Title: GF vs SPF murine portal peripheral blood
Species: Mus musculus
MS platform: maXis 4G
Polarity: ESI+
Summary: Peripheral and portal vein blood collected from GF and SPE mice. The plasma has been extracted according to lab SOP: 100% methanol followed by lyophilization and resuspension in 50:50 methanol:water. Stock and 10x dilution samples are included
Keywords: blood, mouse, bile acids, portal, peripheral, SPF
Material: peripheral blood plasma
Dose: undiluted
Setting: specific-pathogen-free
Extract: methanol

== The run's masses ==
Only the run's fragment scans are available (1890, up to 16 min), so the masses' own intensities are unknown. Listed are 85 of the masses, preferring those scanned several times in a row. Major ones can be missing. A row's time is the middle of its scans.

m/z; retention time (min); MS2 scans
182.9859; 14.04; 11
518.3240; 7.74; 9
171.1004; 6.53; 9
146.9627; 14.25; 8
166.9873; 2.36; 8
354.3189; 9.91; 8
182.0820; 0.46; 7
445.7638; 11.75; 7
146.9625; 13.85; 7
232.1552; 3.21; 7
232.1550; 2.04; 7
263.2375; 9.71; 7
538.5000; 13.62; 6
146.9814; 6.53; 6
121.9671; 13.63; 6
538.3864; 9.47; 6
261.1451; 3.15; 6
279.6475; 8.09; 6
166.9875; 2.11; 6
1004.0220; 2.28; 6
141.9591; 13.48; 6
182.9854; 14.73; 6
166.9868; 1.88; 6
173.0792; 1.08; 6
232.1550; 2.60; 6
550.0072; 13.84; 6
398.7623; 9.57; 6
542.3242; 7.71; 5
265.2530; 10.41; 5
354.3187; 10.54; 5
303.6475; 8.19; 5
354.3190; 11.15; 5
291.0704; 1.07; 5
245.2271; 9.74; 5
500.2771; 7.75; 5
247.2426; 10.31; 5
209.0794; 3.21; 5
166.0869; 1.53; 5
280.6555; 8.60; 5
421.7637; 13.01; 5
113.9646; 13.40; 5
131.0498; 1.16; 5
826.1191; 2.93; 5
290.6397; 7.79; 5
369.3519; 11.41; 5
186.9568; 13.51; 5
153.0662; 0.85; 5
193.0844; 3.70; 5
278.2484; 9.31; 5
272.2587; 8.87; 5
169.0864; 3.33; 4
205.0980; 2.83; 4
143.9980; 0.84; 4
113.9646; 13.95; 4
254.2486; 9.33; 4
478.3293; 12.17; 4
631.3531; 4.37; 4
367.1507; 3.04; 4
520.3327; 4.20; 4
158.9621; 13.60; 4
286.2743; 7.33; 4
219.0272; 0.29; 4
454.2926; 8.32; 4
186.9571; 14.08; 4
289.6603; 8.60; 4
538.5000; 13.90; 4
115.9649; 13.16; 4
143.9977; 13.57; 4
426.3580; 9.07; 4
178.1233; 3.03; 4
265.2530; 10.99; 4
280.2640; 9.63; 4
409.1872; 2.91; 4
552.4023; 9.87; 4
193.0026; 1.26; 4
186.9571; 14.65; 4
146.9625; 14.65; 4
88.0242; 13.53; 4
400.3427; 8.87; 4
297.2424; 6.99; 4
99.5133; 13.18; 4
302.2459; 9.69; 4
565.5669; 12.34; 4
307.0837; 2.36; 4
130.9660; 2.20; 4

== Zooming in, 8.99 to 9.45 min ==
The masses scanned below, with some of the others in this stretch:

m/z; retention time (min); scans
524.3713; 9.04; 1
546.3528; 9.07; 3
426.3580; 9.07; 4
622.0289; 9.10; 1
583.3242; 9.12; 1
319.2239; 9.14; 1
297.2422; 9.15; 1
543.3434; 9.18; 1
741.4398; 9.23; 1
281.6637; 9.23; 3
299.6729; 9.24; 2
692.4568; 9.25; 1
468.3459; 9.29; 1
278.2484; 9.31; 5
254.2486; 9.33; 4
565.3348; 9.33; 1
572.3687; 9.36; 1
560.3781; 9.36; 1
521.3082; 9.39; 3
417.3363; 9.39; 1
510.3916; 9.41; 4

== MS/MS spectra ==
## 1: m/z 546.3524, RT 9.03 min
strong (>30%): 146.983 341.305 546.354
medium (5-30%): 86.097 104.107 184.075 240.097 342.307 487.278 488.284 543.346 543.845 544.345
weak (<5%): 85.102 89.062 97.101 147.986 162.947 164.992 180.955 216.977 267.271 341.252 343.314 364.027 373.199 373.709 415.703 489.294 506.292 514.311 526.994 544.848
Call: Probably LPC 18:0, C26H54NO7P, as [M+Na]+.

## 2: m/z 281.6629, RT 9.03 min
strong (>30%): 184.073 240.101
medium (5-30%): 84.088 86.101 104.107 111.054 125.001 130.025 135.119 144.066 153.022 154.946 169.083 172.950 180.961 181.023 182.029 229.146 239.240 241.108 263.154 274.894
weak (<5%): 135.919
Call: Unassigned.

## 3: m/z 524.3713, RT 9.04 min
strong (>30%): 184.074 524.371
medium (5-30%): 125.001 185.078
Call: Comes out with scan 1, and together they fit one molecule, C26H54NO7P, as [M+Na]+ there and [M+H]+ here. That would make the ion C26H55NO7P+.
Assigned peaks: 524.371: precursor | 184.074: C5H15NO4P+ | 125.001: C2H6O4P+

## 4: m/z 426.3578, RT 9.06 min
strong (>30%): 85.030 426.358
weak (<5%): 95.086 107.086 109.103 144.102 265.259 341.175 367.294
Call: The ion is C25H48NO4+. A better scan would help confirm this.
Assigned peaks: 426.358: precursor | 144.102: C7H14NO2+ | 85.030: C4H5O2+

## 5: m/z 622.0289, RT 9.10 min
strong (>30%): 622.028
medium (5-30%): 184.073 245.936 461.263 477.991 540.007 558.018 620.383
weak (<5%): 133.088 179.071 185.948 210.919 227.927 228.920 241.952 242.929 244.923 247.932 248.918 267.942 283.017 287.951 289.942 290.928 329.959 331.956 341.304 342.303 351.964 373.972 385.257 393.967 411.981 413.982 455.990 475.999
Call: Mass differences fit CH2O2 + H2O to 558.018.

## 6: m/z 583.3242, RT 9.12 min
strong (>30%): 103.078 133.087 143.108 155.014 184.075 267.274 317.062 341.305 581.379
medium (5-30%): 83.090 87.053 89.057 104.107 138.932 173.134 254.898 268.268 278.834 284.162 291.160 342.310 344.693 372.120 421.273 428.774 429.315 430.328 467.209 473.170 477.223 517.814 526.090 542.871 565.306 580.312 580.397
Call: Mass differences fit C6H10O5 to 421.273. By mass alone: 173.134 C13H17+, 133.087 C6H13O3+, 104.107 C5H14NO+.

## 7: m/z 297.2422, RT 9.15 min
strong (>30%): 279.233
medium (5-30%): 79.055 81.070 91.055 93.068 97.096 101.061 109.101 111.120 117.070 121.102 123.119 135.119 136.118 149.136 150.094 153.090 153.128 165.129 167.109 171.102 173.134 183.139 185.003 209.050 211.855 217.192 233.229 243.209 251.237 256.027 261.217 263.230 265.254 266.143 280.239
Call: The ion is C18H33O3+.
Assigned peaks: 279.233: C18H31O2+ loss of H2O | 251.237: C17H31O+ loss of CH2O2 | 183.139: C11H19O2+ | 171.102: C9H15O3+ | 165.129: C11H17O+ | 153.128: C10H17O+ | 135.119: C10H15+ | 121.102: C9H13+ | 117.070: C9H9+ | 91.055: C7H7+ | 81.070: C6H9+ | 79.055: C6H7+

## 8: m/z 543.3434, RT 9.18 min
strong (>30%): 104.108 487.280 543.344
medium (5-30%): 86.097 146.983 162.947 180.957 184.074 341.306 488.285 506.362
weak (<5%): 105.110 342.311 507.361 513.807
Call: By mass alone: 104.108 C5H14NO+, 86.097 C5H12N+.

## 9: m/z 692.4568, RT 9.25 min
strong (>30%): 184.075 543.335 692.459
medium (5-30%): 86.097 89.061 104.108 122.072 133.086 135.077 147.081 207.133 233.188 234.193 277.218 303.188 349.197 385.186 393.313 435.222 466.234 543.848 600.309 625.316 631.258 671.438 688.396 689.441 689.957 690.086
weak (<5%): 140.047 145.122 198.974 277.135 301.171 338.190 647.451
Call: By mass alone: 133.086 C6H13O3+, 122.072 C6H8N3+, 104.108 C5H14NO+, 89.061 C4H9O2+, 86.097 C5H12N+.

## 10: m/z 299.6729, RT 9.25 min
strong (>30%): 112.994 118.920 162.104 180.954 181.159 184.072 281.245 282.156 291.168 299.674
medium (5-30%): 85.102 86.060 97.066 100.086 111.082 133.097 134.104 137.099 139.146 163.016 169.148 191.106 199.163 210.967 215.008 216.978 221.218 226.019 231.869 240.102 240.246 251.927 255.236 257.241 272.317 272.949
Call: By mass alone: 97.066 C6H9O+, 86.060 C4H8NO+, 85.102 C6H13+.

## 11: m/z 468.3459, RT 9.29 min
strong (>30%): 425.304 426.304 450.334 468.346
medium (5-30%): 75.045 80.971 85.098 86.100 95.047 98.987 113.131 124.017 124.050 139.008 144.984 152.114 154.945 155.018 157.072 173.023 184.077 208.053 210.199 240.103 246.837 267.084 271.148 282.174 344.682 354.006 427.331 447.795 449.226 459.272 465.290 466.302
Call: Ion formula probably C23H51NO6P+. A better scan would help confirm this.

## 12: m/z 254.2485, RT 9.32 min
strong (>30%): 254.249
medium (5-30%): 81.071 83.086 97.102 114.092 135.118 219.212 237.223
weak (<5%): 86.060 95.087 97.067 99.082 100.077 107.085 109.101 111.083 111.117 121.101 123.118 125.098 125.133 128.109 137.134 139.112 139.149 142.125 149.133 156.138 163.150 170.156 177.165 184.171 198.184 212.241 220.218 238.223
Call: Likely formula C16H31NO ([M+H]+, ion C16H32NO+). Class: Fatty Acyls.
Assigned peaks: 254.249: precursor | 237.223: C16H29O+ loss of NH3 | 219.212: C16H27+ loss of H2O + NH3 | 184.171: C11H22NO+ loss of C5H10 | 177.165: C13H21+ | 170.156: C10H20NO+ loss of C6H12 | 156.138: C9H18NO+ loss of C7H14 | 139.149: C10H19+ | 139.112: C9H15O+ | 137.134: C10H17+ | 135.118: C10H15+ | 125.133: C9H17+ | 123.118: C9H15+ | 121.101: C9H13+ | 114.092: C6H12NO+ | 111.117: C8H15+ | 109.101: C8H13+ | 107.085: C8H11+ | 100.077: C5H10NO+ | 99.082: C6H11O+ | 97.102: C7H13+ | 95.087: C7H11+ | 86.060: C4H8NO+ | 83.086: C6H11+ | 81.071: C6H9+

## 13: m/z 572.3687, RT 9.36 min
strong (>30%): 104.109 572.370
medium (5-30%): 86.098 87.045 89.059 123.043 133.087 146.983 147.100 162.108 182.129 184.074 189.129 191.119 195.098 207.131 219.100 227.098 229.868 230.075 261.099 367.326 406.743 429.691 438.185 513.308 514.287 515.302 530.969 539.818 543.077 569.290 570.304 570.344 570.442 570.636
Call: Ion formula probably C28H56NNaO7P+.

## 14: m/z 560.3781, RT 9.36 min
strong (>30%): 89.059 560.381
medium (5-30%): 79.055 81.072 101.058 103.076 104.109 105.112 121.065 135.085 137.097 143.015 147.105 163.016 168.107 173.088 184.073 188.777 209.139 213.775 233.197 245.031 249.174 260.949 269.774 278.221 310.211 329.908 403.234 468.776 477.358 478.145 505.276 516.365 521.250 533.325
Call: By mass alone: 137.097 C9H13O+, 103.076 C5H11O2+, 79.055 C6H7+.

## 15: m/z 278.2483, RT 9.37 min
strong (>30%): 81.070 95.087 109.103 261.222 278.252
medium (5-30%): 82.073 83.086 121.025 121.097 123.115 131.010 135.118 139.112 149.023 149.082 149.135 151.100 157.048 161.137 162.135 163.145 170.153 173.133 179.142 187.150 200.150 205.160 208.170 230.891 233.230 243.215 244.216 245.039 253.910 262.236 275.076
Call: By mass alone: 135.118 C10H15+, 83.086 C6H11+, 81.070 C6H9+.

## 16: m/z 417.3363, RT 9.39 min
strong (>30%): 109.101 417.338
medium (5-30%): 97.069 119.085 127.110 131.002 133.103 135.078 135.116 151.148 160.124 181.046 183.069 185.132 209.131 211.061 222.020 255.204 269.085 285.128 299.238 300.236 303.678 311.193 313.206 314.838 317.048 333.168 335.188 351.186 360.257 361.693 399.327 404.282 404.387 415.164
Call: The ion is C27H45O3+.

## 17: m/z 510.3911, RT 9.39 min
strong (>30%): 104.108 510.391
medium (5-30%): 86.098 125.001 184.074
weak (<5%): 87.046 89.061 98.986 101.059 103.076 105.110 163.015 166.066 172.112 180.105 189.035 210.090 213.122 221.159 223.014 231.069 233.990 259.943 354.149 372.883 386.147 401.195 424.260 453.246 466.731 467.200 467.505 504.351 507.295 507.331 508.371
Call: By mass alone: 104.108 C5H14NO+. Candidate ion formulas, none certain: C26H57NO6P+, score 0.44. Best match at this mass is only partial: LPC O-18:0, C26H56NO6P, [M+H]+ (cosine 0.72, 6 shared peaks).

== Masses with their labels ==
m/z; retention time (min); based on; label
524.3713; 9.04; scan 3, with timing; probably [M+H]+ of the molecule that gives 546.3528 (likely LPC 18:0)
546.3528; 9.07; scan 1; likely LPC 18:0, C26H54NO7P [M+Na]+
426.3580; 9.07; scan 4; probably C25H48NO4+
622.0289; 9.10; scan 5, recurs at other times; unknown (perhaps background, or a peak's tail)
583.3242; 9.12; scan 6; unknown
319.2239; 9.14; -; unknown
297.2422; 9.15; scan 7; C18H33O3+
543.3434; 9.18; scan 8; unknown
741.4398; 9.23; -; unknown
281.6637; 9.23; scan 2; unknown
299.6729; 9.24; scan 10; unknown
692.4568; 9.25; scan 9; unknown
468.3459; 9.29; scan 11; tentatively C23H51NO6P+
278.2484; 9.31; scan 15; unknown
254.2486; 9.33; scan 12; probably C16H31NO [M+H]+
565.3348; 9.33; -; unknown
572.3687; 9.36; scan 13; tentatively C28H56NNaO7P+
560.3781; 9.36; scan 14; unknown
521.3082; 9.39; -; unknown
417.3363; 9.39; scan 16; probably C27H45O3+
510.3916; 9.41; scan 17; unknown

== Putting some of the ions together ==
- At 9.07 min, 2 masses probably come from one molecule, likely LPC 18:0 (C26H54NO7P): 546.3528 [M+Na]+ and 524.3713 [M+H]+.